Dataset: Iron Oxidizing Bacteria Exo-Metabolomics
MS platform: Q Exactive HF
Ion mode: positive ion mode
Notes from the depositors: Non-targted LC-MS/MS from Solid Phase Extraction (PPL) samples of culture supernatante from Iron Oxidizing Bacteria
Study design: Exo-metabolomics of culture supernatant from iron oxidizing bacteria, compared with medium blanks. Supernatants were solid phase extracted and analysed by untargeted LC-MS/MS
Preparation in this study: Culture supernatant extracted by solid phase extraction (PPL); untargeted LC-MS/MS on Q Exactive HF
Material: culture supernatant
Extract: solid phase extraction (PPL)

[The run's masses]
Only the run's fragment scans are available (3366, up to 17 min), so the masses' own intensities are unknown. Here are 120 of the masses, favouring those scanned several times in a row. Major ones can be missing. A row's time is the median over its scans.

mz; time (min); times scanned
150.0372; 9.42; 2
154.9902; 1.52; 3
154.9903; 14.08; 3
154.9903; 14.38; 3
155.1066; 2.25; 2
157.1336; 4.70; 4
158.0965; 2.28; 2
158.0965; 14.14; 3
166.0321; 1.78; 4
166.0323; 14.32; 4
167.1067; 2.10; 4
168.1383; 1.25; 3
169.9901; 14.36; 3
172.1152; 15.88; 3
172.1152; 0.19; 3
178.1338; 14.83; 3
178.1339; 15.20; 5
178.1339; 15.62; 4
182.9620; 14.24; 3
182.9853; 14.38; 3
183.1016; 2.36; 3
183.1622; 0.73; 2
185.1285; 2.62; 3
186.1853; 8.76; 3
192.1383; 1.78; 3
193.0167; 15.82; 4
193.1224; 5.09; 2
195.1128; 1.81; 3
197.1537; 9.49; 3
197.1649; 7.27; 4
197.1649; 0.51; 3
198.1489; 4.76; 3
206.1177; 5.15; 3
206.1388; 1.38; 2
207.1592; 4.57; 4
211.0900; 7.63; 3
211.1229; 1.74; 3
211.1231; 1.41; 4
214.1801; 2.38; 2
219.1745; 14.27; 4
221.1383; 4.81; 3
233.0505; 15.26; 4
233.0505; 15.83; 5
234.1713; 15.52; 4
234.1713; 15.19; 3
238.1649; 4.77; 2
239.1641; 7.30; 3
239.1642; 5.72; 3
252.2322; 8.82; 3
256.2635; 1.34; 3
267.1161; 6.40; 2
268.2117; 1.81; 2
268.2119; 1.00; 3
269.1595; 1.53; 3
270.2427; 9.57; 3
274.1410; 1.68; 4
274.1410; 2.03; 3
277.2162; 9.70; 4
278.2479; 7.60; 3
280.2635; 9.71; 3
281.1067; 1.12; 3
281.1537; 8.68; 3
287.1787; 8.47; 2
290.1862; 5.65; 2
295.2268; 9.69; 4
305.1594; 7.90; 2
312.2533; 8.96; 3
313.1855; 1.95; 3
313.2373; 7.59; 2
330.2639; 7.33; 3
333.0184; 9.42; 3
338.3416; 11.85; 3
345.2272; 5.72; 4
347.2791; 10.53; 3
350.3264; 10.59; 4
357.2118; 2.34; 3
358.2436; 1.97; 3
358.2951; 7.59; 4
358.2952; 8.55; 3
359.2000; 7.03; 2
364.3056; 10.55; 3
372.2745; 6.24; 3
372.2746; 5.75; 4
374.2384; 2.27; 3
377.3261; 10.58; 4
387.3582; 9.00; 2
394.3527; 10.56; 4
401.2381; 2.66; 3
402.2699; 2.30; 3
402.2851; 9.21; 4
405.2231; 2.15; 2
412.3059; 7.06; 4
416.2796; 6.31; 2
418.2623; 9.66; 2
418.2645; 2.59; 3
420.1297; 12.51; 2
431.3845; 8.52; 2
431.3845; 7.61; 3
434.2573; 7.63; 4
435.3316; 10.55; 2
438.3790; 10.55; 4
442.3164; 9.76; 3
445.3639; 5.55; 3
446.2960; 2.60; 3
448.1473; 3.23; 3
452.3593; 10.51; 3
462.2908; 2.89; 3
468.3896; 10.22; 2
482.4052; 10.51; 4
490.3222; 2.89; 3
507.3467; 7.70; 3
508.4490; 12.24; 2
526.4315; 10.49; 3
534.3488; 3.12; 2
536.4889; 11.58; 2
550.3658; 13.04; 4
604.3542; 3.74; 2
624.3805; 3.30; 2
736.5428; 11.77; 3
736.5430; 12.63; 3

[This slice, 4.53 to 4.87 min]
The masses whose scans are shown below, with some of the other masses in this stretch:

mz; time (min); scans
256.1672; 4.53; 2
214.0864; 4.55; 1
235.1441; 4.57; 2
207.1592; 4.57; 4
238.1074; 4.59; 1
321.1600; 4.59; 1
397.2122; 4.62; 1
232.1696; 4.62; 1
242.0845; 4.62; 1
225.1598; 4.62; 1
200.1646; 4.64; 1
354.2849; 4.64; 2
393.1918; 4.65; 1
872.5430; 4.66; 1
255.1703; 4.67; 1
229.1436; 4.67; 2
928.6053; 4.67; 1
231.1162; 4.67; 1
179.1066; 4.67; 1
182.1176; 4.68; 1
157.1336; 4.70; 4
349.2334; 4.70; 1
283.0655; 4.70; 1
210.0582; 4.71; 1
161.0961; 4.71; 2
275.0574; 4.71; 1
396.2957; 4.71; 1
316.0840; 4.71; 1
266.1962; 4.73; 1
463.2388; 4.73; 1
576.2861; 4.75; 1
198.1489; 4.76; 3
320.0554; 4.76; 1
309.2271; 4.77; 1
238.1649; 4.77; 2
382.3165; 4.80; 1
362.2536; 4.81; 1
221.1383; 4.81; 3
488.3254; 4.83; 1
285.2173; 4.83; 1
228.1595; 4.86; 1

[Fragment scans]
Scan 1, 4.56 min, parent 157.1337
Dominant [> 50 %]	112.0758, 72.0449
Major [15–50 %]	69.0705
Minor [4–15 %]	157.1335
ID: Likely formula C8H16N2O ([M+H]+, ion C8H17N2O+).
Fragment ions:
69.0705 = C5H9+ (C3H8N2O lost)
72.0449 = C3H6NO+ (C5H11N lost)
112.0758 = C6H10NO+ (C2H7N lost)
157.1335 = C8H17N2O+ (precursor)
Ranked candidates for C8H16N2O [M+H]+:
N,N-dimethylpiperidine-1-carboxamide, CN(C)C(=O)N1CCCCC1, p=43%
not listed, p=57%

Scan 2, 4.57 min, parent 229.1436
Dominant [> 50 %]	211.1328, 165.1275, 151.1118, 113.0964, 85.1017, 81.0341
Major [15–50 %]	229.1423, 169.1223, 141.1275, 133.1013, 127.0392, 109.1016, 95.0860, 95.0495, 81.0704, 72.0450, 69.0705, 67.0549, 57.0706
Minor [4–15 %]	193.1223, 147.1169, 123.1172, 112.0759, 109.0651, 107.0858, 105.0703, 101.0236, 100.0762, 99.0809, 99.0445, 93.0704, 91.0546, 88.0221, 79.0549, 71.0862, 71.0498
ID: Likely formula C12H20O4 ([M+H]+, ion C12H21O4+).
Fragment ions:
57.0706 = C4H9+
67.0549 = C5H7+
69.0705 = C5H9+
71.0498 = C4H7O+
71.0862 = C5H11+
79.0549 = C6H7+
81.0341 = C5H5O+
81.0704 = C6H9+
85.1017 = C6H13+
91.0546 = C7H7+
93.0704 = C7H9+
95.0495 = C6H7O+
95.0860 = C7H11+
99.0445 = C5H7O2+
99.0809 = C6H11O+
101.0236 = C4H5O3+
105.0703 = C8H9+
107.0858 = C8H11+
109.0651 = C7H9O+
109.1016 = C8H13+
113.0964 = C7H13O+
123.1172 = C9H15+
127.0392 = C6H7O3+
133.1013 = C10H13+
141.1275 = C9H17O+ (C3H4O3 lost)
147.1169 = C11H15+
151.1118 = C10H15O+ (C2H6O3 lost)
165.1275 = C11H17O+ (CH2O2 + H2O lost)
169.1223 = C10H17O2+ (C2H4O2 lost)
193.1223 = C12H17O2+ (2 H2O lost)
211.1328 = C12H19O3+ (H2O lost)
229.1423 = C12H21O4+ (precursor)

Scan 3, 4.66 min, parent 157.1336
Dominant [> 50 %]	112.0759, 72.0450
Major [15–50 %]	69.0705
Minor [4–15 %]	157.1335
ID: Likely formula C8H16N2O ([M+H]+, ion C8H17N2O+).
Fragment ions:
69.0705 = C5H9+ (C3H8N2O lost)
72.0450 = C3H6NO+ (C5H11N lost)
112.0759 = C6H10NO+ (C2H7N lost)
157.1335 = C8H17N2O+ (precursor)
Ranked candidates for C8H16N2O [M+H]+:
N,N-dimethylpiperidine-1-carboxamide, CN(C)C(=O)N1CCCCC1, p=43%
not listed, p=57%

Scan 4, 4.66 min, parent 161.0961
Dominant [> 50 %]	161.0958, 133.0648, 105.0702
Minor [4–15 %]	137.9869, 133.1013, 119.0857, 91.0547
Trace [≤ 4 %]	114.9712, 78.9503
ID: The ion is C11H13O+.
Fragment ions:
91.0547 = C7H7+ (C4H6O lost)
105.0702 = C8H9+ (C3H4O lost)
119.0857 = C9H11+ (C2H2O lost)
133.0648 = C9H9O+ (C2H4 lost)
133.1013 = C10H13+ (CO lost)
161.0958 = C11H13O+ (precursor)

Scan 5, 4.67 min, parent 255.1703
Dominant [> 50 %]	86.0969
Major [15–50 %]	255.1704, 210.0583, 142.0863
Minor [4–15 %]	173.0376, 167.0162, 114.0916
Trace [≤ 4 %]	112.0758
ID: Likely formula C13H22N2O3 ([M+H]+, ion C13H23N2O3+).
Fragment ions:
86.0969 = C5H12N+
114.0916 = C6H12NO+
142.0863 = C7H12NO2+
255.1704 = C13H23N2O3+ (precursor)

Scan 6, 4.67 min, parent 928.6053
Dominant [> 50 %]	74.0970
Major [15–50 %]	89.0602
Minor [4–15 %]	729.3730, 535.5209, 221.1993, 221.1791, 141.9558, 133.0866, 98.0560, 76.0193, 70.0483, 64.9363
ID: Fragments with one fitting formula: 133.0866 C6H13O3+, 89.0602 C4H9O2+, 74.0970 C4H12N+. Formula: undetermined. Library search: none.

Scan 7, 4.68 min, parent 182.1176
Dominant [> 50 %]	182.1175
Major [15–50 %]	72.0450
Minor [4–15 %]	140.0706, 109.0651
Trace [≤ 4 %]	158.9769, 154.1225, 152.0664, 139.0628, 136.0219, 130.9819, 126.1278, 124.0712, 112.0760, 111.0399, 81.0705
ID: The ion is C10H16NO2+.
Fragment ions:
72.0450 = C3H6NO+
81.0705 = C6H9+
109.0651 = C7H9O+ (C3H7NO lost)
126.1278 = C8H16N+ (C2O2 lost)
140.0706 = C7H10NO2+ (C3H6 lost)
154.1225 = C9H16NO+ (CO lost)
182.1175 = C10H16NO2+ (precursor)

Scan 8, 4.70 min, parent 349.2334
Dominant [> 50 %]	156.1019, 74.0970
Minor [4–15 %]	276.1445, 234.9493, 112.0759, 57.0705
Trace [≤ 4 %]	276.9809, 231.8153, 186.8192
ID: Candidate ion formulas, none certain: C16H33N2O6+ 0.81. If right, neutral C16H32N2O6, [M+H]+. Under C16H33N2O6+: fragments: 276.1445 C12H22NO6+, 156.1019 C8H14NO2+, 112.0759 C6H10NO+, 74.0970 C4H12N+, 57.0705 C4H9+. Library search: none.

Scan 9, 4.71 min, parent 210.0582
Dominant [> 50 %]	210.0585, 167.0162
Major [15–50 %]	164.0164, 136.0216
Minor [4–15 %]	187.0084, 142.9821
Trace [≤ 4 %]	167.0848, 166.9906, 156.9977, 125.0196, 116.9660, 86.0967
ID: Ion formula probably C10H12NO2S+.
Fragment ions:
136.0216 = C7H6NS+ (C3H6O2 lost)
164.0164 = C8H6NOS+ (C2H6O lost)
167.0162 = C8H7O2S+ (C2H5N lost)
210.0585 = C10H12NO2S+ (precursor)

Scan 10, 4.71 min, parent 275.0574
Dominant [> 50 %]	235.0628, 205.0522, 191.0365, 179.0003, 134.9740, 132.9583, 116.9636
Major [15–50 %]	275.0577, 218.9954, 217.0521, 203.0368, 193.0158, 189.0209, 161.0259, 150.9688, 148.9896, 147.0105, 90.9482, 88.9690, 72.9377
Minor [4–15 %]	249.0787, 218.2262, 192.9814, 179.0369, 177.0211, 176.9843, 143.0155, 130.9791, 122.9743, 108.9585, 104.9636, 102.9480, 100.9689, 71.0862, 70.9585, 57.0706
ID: Probably not a sample metabolite as such: iron adduct ion, FeC10H19O5+.

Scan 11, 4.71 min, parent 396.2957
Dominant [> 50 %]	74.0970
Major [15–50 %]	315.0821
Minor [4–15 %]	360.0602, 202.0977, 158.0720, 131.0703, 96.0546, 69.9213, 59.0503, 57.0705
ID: Fragments with one fitting formula: 158.0720 C9H8N3+, 131.0703 C6H11O3+, 74.0970 C4H12N+. Formula: undetermined. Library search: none.

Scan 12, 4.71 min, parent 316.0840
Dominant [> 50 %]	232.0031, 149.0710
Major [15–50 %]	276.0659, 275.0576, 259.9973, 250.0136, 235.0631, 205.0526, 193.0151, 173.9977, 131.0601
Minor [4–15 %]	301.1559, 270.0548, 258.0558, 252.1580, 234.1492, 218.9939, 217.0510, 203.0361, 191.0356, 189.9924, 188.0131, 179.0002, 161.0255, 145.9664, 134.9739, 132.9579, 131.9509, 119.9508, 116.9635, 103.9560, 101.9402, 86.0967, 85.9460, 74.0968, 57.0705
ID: Fragments with one fitting formula: 149.0710 C8H9N2O+, 86.0967 C5H12N+, 74.0968 C4H12N+, 57.0705 C4H9+. Formula: undetermined. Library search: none.

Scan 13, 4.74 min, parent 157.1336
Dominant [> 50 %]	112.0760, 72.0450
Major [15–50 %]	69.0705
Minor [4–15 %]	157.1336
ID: Likely formula C8H16N2O ([M+H]+, ion C8H17N2O+).
Fragment ions:
69.0705 = C5H9+ (C3H8N2O lost)
72.0450 = C3H6NO+ (C5H11N lost)
112.0760 = C6H10NO+ (C2H7N lost)
157.1336 = C8H17N2O+ (precursor)
Ranked candidates for C8H16N2O [M+H]+:
N,N-dimethylpiperidine-1-carboxamide, CN(C)C(=O)N1CCCCC1, p=43%
not listed, p=57%

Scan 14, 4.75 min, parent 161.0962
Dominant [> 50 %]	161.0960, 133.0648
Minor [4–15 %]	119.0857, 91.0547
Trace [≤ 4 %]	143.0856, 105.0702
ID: The ion is C11H13O+.
Fragment ions:
91.0547 = C7H7+ (C4H6O lost)
119.0857 = C9H11+ (C2H2O lost)
133.0648 = C9H9O+ (C2H4 lost)
161.0960 = C11H13O+ (precursor)

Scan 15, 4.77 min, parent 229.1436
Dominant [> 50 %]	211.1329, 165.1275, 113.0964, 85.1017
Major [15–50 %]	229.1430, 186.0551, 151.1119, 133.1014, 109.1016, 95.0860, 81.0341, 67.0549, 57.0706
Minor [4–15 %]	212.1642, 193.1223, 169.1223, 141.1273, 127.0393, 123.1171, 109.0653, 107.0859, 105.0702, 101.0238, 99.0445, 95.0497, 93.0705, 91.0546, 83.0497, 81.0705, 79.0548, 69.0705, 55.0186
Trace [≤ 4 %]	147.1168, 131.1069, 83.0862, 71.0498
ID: Likely formula C12H20O4 ([M+H]+, ion C12H21O4+).
Fragment ions:
55.0186 = C3H3O+
57.0706 = C4H9+
67.0549 = C5H7+
69.0705 = C5H9+
79.0548 = C6H7+
81.0341 = C5H5O+
81.0705 = C6H9+
83.0497 = C5H7O+
85.1017 = C6H13+
91.0546 = C7H7+
93.0705 = C7H9+
95.0497 = C6H7O+
95.0860 = C7H11+
99.0445 = C5H7O2+
101.0238 = C4H5O3+
105.0702 = C8H9+
107.0859 = C8H11+
109.0653 = C7H9O+
109.1016 = C8H13+
113.0964 = C7H13O+
123.1171 = C9H15+
127.0393 = C6H7O3+
133.1014 = C10H13+
141.1273 = C9H17O+ (C3H4O3 lost)
151.1119 = C10H15O+ (C2H6O3 lost)
165.1275 = C11H17O+ (CH2O2 + H2O lost)
169.1223 = C10H17O2+ (C2H4O2 lost)
193.1223 = C12H17O2+ (2 H2O lost)
211.1329 = C12H19O3+ (H2O lost)
229.1430 = C12H21O4+ (precursor)

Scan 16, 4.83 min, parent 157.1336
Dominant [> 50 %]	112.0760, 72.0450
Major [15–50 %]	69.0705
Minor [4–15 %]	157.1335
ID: Likely formula C8H16N2O ([M+H]+, ion C8H17N2O+).
Fragment ions:
69.0705 = C5H9+ (C3H8N2O lost)
72.0450 = C3H6NO+ (C5H11N lost)
112.0760 = C6H10NO+ (C2H7N lost)
157.1335 = C8H17N2O+ (precursor)
Ranked candidates for C8H16N2O [M+H]+:
N,N-dimethylpiperidine-1-carboxamide, CN(C)C(=O)N1CCCCC1, p=43%
not listed, p=57%

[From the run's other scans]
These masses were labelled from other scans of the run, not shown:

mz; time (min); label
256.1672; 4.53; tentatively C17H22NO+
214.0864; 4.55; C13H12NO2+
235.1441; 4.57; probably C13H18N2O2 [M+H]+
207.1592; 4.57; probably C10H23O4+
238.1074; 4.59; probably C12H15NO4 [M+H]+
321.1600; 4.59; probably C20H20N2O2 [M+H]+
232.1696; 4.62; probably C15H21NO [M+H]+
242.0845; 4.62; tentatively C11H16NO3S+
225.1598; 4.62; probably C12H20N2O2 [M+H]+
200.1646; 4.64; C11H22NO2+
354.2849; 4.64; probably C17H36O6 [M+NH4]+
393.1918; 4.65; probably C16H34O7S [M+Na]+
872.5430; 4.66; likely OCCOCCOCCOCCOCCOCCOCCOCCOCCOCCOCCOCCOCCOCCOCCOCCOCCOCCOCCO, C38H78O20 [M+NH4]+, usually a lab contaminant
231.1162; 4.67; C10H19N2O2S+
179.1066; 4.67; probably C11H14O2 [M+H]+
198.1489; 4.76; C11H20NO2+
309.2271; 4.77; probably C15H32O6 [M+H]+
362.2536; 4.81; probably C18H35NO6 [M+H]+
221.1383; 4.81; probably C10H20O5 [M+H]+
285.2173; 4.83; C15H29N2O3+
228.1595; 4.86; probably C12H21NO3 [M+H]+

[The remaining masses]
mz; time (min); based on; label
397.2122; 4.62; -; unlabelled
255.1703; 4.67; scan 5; probably C13H22N2O3 [M+H]+
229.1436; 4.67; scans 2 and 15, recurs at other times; probably C12H20O4 [M+H]+ (perhaps background, or a peak's tail)
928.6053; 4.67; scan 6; unlabelled
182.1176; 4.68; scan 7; C10H16NO2+
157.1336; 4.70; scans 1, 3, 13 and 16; probably C8H16N2O [M+H]+
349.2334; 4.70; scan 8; unlabelled
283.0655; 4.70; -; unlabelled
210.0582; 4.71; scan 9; tentatively C10H12NO2S+
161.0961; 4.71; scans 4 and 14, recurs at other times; C11H13O+ (perhaps background, or a peak's tail)
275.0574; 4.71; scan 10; probably an iron adduct ion
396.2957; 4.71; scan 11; unlabelled
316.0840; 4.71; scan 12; unlabelled
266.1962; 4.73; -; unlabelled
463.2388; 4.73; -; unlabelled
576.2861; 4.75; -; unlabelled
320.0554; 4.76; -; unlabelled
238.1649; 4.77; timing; probably [M+NH4]+ of the molecule that gives 221.1383 (C10H20O5)
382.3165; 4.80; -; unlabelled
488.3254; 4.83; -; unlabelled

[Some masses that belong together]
- At 4.81 min, 2 masses probably come from one molecule, C10H20O5: 221.1383 [M+H]+ and 238.1649 [M+NH4]+.